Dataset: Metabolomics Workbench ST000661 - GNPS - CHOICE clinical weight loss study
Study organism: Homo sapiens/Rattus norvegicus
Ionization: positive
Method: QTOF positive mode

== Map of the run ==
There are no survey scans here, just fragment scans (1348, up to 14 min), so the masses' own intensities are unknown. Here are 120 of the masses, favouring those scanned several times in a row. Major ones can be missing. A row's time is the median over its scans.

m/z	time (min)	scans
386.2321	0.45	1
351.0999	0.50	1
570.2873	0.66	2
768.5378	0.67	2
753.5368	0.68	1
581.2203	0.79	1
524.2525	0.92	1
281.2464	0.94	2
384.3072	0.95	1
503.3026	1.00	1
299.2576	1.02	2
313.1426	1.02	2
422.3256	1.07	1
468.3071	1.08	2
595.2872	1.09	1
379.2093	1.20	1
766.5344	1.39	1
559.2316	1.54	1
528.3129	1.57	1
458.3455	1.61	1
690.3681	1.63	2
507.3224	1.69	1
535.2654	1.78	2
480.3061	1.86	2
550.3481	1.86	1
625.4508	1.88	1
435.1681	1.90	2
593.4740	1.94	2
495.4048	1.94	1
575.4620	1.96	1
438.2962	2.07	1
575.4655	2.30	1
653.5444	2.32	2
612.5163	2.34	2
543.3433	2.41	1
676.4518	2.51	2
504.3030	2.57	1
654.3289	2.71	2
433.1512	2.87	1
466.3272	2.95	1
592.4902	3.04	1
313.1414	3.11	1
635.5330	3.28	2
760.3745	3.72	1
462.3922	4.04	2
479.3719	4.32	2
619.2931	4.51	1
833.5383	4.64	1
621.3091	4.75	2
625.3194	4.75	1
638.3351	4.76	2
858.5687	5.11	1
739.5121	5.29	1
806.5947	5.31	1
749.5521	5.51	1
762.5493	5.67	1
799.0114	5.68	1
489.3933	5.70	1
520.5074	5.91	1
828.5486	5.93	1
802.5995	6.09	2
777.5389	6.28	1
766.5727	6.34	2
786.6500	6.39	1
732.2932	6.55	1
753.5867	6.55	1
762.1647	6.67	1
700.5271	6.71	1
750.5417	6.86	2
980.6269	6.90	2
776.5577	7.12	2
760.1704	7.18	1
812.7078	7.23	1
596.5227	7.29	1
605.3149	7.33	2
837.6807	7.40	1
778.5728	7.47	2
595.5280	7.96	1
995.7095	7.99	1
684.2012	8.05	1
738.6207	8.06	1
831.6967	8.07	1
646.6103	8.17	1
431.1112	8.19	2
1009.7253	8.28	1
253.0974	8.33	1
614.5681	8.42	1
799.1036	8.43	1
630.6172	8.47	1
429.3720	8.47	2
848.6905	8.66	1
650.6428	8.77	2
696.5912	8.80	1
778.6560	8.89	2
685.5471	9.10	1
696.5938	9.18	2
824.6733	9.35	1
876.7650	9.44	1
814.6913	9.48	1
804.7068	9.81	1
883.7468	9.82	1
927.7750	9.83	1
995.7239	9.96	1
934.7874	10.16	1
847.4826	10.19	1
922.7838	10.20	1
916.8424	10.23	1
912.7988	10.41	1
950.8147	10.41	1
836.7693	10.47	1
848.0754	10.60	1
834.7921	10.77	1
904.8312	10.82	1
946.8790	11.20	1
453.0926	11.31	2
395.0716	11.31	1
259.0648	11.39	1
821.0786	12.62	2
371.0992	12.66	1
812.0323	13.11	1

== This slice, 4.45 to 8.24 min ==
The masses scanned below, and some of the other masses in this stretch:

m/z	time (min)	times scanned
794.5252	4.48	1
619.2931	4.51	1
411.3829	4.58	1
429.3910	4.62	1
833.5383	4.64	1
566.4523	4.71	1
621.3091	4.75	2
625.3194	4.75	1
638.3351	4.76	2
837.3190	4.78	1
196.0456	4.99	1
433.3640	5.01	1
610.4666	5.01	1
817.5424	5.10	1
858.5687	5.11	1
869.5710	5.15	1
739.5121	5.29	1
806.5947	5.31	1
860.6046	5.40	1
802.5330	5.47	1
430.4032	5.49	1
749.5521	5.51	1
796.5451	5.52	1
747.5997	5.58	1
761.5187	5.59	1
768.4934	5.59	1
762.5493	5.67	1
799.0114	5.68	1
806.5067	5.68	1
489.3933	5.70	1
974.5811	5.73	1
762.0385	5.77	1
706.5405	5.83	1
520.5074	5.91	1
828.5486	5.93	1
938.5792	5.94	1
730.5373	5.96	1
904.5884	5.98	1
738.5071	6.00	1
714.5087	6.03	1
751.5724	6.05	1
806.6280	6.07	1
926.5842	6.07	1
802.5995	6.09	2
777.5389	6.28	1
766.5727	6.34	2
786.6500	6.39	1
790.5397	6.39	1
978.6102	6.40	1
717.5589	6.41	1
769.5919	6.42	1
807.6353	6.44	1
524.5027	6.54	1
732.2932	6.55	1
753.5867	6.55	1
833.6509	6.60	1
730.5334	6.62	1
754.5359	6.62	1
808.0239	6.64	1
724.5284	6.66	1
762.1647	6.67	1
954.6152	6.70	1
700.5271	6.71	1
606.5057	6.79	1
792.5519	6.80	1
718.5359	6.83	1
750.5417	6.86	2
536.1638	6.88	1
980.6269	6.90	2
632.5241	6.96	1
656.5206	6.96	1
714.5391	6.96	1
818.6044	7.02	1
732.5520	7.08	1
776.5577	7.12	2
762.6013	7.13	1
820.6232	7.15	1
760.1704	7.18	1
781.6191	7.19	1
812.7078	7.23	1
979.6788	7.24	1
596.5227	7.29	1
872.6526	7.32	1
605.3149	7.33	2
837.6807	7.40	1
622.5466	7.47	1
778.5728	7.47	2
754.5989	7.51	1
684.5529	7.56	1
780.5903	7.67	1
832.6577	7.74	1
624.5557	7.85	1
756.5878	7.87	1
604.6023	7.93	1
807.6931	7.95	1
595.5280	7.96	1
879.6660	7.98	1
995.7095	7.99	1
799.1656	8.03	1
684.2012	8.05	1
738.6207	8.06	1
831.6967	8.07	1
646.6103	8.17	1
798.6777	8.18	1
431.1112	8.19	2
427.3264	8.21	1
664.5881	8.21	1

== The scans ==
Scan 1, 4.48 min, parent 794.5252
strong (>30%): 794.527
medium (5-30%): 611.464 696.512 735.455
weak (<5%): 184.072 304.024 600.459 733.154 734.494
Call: Likely the lipid PC 34:3;O (C42H78NO9P, [M+Na]+).
Peaks:
735.455 C39H69NaO9P+ (loss of C3H9N)
794.527 C42H78NNaO9P+ (precursor)

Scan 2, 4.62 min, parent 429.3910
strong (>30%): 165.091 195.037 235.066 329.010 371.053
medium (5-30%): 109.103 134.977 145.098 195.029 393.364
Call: Tentative composition C26H53O4+. A better scan would help confirm this.

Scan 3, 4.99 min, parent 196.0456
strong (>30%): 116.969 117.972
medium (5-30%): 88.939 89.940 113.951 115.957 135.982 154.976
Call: Likely inorganic or metal-containing ion.

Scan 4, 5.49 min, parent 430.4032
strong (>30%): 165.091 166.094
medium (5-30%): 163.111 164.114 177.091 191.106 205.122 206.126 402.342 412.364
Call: Tentative composition C29H52NO+.

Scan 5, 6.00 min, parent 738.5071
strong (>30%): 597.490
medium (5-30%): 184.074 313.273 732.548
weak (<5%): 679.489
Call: Composition C41H73NO8P+; not identified further. Likely class: Glycerophospholipids.
Peaks:
184.074 C5H15NO4P+
313.273 C19H37O3+
597.490 C39H65O4+

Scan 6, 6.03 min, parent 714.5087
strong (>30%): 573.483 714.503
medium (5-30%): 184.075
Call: Tentative composition C39H73NO8P+. A better scan would help confirm this.

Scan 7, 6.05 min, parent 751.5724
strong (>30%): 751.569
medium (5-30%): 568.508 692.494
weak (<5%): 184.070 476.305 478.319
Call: Tentative composition C41H81N2NaO6P+.

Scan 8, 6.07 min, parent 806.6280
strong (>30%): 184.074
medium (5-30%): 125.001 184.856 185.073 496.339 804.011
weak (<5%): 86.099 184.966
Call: Tentative composition C44H89NO9P+.
Peaks:
125.001 C2H6O4P+
184.074 C5H15NO4P+
496.339 C24H51NO7P+

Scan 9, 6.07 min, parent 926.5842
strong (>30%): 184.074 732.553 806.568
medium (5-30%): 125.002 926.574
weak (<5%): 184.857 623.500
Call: Tentative composition C51H86NNaO10P+. Another ion of the same compound would help confirm this.

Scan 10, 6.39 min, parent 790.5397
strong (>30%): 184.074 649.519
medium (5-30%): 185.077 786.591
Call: Composition C45H77NO8P+; not identified further.
Peaks:
184.074 C5H15NO4P+
649.519 C43H69O4+

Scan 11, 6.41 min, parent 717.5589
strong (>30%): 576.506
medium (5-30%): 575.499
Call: Tentative composition C40H79NO7P+. The selected precursor is its M+1 isotope peak.

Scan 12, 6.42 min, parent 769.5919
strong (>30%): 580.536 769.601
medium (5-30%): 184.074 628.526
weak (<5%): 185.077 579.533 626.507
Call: Tentatively the lipid PC O-36:4 (C44H82NO7P, [M+H]+). The selected precursor is its M+1 isotope peak.

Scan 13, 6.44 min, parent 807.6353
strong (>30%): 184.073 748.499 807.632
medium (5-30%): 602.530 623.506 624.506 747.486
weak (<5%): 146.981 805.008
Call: Tentatively the lipid SM 42:5;O2 (C47H87N2O6P, [M+H]+).
Peaks:
184.073 C5H15NO4P+
623.506 C37H70NO4P+•
807.632 C47H88N2O6P+ (precursor)

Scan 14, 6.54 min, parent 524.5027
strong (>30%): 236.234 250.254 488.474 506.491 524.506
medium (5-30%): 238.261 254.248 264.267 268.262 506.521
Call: Tentatively the lipid Cer 33:1;O2 (C33H65NO3, [M+H]+).
Peaks:
250.254 C17H32N+
254.248 C16H32NO+
268.262 C17H34NO+
506.491 C33H64NO2+ (loss of H2O)
524.506 C33H66NO3+ (precursor)

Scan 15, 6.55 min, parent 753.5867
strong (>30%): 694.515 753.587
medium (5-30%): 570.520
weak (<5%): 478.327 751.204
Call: Lipid SM 36:1;O2 (C41H83N2O6P, [M+Na]+); chains and positions are not fixed.
Peaks:
478.327 C22H50NNaO6P+
570.520 C36H69NNaO2+
694.515 C38H74NNaO6P+ (loss of C3H9N)
753.587 C41H83N2NaO6P+ (precursor)

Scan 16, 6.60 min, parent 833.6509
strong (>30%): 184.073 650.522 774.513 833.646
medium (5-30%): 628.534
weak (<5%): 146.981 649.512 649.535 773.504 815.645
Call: Tentatively the lipid SM 44:6;O2 (C49H89N2O6P, [M+H]+).

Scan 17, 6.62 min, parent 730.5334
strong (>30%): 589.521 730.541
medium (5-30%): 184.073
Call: Tentative composition C40H77NO8P+.
Peaks:
184.073 C5H15NO4P+
589.521 C38H69O4+
730.541 C40H77NO8P+ (precursor)

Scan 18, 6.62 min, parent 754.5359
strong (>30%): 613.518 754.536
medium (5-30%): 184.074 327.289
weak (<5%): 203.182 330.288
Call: Composition C42H77NO8P+; not identified further. Likely class: Glycerophospholipids.
Peaks:
184.074 C5H15NO4P+
327.289 C20H39O3+
613.518 C40H69O4+
754.536 C42H77NO8P+ (precursor)

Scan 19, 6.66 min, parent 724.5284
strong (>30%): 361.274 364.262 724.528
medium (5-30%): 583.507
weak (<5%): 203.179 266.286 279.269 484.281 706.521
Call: Tentatively the lipid PE O-36:5 (C41H74NO7P, [M+H]+).
Peaks:
203.179 C15H23+
279.269 C19H35O+
361.274 C23H37O3+
364.262 C18H39NO4P+
484.281 C25H43NO6P+
583.507 C39H67O3+
724.528 C41H75NO7P+ (precursor)

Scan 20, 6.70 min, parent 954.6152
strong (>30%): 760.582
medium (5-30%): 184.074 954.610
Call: Tentative composition C53H90NNaO10P+. Another ion of the same compound would help confirm this.

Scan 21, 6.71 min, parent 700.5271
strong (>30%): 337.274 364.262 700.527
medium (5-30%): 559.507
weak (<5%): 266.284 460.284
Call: Tentatively the lipid PE O-34:3 (C39H74NO7P, [M+H]+).
Peaks:
266.284 C18H36N+
337.274 C21H37O3+
460.284 C23H43NO6P+
559.507 C37H67O3+
700.527 C39H75NO7P+ (precursor)

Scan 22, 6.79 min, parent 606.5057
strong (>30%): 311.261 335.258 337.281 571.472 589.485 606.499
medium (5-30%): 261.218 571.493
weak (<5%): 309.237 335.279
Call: Neutral losses: H2O + NH3 to 571.472. Formula: undetermined. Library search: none. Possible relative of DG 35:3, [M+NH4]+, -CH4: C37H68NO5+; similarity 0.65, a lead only.

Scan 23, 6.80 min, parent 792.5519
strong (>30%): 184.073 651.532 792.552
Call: Tentative composition C45H79NO8P+. A better scan would help confirm this.

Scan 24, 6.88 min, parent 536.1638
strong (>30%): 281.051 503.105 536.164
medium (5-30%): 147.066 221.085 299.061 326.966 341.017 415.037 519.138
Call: Likely siloxane background ion.

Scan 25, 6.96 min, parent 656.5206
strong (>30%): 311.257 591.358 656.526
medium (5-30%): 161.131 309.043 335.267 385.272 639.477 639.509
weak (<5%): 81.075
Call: Tentative composition C41H70NO5+. A better scan would help confirm this.
Peaks:
311.257 C19H35O3+
385.272 C25H37O3+
656.526 C41H70NO5+ (precursor)

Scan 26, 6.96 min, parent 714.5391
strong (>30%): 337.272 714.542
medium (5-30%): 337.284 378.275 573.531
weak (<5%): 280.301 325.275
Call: Composition C40H77NO7P+; not identified further. Likely class: Glycerophospholipids.
Peaks:
280.301 C19H38N+
325.275 C20H37O3+
337.272 C21H37O3+
378.275 C19H41NO4P+
714.542 C40H77NO7P+ (precursor)

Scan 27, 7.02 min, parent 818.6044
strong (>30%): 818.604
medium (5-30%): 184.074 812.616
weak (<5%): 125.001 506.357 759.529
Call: Ion C48H85NO7P+, likely [M+H]+ of C48H84NO7P; structure open. Likely class: Glycerophospholipids.
Peaks:
125.001 C2H6O4P+
184.074 C5H15NO4P+
759.529 C45H76O7P+ (loss of C3H9N)
818.604 C48H85NO7P+ (precursor)

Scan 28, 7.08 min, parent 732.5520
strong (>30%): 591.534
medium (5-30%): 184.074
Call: Composition C40H79NO8P+; not identified further. Likely class: Glycerophospholipids.
Peaks:
184.074 C5H15NO4P+
591.534 C38H71O4+

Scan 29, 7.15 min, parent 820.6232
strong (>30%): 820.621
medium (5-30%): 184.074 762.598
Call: Ion C48H87NO7P+, likely [M+H]+ of C48H86NO7P; structure open. A better scan would help confirm this.
Peaks:
184.074 C5H15NO4P+
820.621 C48H87NO7P+ (precursor)

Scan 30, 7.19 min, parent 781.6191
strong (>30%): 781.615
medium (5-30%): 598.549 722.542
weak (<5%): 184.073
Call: Composition C43H87N2NaO6P+; not identified further.

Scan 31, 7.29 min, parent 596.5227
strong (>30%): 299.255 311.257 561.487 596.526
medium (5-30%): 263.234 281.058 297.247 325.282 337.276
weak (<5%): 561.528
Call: Tentative composition C36H70NO5+.
Peaks:
311.257 C19H35O3+
561.487 C36H65O4+ (loss of H2O + NH3)
596.526 C36H70NO5+ (precursor)

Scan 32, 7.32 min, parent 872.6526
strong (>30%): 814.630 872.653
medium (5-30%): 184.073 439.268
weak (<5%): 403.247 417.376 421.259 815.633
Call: Level 3: PC O-44:8 | C52H90NO7P | [M+H]+. Only the total of carbons and double bonds is known.
Peaks:
184.073 C5H15NO4P+
872.653 C52H91NO7P+ (precursor)

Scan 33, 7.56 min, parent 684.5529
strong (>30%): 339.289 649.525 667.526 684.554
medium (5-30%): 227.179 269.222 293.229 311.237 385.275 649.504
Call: Ion C43H74NO5+, likely [M+NH4]+ of C43H70O5; structure open. Likely class: Glycerolipids.
Peaks:
227.179 C17H23+
311.237 C22H31O+
339.289 C21H39O3+
385.275 C25H37O3+
667.526 C43H71O5+ (loss of NH3)
684.554 C43H74NO5+ (precursor)

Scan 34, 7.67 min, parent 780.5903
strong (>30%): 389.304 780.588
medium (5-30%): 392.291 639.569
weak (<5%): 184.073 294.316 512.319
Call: Composition C45H83NO7P+; not identified further. Likely class: Glycerophospholipids.
Peaks:
184.073 C5H15NO4P+
294.316 C20H40N+
389.304 C25H41O3+
392.291 C20H43NO4P+
639.569 C43H75O3+
780.588 C45H83NO7P+ (precursor)

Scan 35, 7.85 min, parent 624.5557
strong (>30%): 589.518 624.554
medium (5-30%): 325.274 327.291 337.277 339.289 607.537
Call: DG 35:2, C38H70O5, [M+NH4]+; diacylglycerol by its class-specific fragments. Only the total of carbons and double bonds is known.
Peaks:
325.274 C20H37O3+
327.291 C20H39O3+
337.277 C24H35N+•
339.289 C21H39O3+
589.518 C38H69O4+ (loss of H2O + NH3)
624.554 C38H74NO5+ (precursor)

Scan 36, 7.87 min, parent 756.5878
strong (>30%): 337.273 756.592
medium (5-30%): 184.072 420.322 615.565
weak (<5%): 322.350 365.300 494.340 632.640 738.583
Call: Composition C43H83NO7P+; not identified further. Likely class: Glycerophospholipids.
Peaks:
337.273 C21H37O3+
420.322 C22H47NO4P+
738.583 C43H81NO6P+ (loss of H2O)
756.592 C43H83NO7P+ (precursor)

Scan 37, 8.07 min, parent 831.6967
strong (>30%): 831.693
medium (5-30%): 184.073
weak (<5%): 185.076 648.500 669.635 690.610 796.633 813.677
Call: Ion C47H96N2O7P+, likely [M+H]+ of C47H95N2O7P; structure open.
Peaks:
184.073 C5H15NO4P+
648.500 C35H71NO7P+
831.693 C47H96N2O7P+ (precursor)

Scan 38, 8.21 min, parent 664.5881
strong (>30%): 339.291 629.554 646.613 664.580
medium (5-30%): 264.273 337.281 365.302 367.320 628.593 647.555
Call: DG 38:3, C41H74O5, [M+NH4]+; diacylglycerol by its class-specific fragments.
Peaks:
339.291 C21H39O3+
367.320 C23H43O3+
664.580 C41H78NO5+ (precursor)

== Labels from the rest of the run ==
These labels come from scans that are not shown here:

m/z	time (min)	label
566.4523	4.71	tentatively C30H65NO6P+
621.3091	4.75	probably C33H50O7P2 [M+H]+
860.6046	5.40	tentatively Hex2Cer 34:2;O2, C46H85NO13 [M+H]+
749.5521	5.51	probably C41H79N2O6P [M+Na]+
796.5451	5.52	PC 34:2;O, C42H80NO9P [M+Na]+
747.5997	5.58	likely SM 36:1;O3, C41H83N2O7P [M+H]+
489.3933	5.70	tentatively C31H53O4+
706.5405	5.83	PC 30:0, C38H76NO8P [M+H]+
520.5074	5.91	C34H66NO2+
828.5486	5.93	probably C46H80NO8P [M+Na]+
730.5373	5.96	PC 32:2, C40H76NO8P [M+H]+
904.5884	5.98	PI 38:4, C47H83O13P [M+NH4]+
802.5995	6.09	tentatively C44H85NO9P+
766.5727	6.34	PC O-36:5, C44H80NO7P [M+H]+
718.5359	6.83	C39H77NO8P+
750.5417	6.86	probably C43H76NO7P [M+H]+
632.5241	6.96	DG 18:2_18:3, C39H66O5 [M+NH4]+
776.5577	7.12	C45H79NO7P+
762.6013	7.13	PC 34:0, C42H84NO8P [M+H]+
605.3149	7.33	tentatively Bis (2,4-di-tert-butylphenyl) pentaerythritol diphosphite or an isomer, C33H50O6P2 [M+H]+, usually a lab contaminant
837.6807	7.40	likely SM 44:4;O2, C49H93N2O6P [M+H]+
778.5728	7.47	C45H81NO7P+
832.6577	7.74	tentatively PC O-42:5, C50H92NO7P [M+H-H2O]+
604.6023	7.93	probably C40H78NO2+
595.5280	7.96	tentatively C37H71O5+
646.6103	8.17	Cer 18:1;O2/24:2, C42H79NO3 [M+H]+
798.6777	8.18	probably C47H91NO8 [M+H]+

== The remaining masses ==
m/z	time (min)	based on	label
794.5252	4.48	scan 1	likely PC 34:3;O, C42H78NO9P [M+Na]+
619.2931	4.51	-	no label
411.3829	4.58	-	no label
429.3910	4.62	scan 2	tentatively C26H53O4+
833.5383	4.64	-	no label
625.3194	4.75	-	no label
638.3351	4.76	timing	probably [M+NH4]+ of the molecule that gives 621.3091 (C33H50O7P2)
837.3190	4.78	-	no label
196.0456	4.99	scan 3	probably an inorganic or metal-containing ion
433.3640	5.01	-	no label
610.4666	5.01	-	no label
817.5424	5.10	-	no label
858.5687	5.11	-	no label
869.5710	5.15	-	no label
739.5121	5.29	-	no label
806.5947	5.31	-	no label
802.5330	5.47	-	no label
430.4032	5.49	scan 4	tentatively C29H52NO+
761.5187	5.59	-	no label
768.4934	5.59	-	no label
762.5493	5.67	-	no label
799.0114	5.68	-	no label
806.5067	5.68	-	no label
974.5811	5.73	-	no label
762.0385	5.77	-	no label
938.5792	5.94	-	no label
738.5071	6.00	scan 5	C41H73NO8P+
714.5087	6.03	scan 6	tentatively C39H73NO8P+
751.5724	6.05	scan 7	tentatively C41H81N2NaO6P+
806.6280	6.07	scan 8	tentatively C44H89NO9P+
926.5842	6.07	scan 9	tentatively C51H86NNaO10P+
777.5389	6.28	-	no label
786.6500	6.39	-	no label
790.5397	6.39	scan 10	C45H77NO8P+
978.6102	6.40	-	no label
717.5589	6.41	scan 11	perhaps an isotope peak of C40H79NO7P+
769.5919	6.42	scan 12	perhaps an isotope peak of C44H83NO7P+
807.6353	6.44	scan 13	tentatively SM 42:5;O2, C47H87N2O6P [M+H]+
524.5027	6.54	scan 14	tentatively Cer 33:1;O2, C33H65NO3 [M+H]+
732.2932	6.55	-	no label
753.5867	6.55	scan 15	SM 36:1;O2, C41H83N2O6P [M+Na]+
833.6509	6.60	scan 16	tentatively SM 44:6;O2, C49H89N2O6P [M+H]+
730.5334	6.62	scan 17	tentatively C40H77NO8P+
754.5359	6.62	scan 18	C42H77NO8P+
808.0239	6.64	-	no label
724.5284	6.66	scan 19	tentatively PE O-36:5, C41H74NO7P [M+H]+
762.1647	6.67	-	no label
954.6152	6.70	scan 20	tentatively C53H90NNaO10P+
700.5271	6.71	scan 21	tentatively PE O-34:3, C39H74NO7P [M+H]+
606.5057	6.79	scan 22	no label
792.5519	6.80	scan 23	tentatively C45H79NO8P+
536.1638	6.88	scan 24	probably a siloxane background ion
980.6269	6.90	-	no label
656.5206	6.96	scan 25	tentatively C41H70NO5+
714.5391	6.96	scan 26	C40H77NO7P+
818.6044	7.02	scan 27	probably C48H84NO7P [M+H]+
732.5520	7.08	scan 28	C40H79NO8P+
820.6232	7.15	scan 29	probably C48H86NO7P [M+H]+
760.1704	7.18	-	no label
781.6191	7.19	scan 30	probably C43H87N2NaO6P+
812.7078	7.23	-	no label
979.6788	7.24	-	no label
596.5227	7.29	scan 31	tentatively C36H70NO5+
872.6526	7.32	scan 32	PC O-44:8, C52H90NO7P [M+H]+
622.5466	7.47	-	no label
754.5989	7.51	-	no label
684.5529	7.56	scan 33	probably C43H70O5 [M+NH4]+
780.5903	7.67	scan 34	C45H83NO7P+
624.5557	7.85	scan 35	DG 35:2, C38H70O5 [M+NH4]+
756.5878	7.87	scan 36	C43H83NO7P+
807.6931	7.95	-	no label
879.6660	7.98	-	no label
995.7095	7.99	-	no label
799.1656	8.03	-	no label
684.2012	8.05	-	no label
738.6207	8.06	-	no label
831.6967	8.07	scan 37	probably C47H95N2O7P [M+H]+
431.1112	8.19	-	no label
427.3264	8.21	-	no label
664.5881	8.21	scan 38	DG 38:3, C41H74O5 [M+NH4]+

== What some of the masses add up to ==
- At 4.75 min, 2 masses probably come from one molecule, C33H50O7P2: 621.3091 [M+H]+ and 638.3351 [M+NH4]+.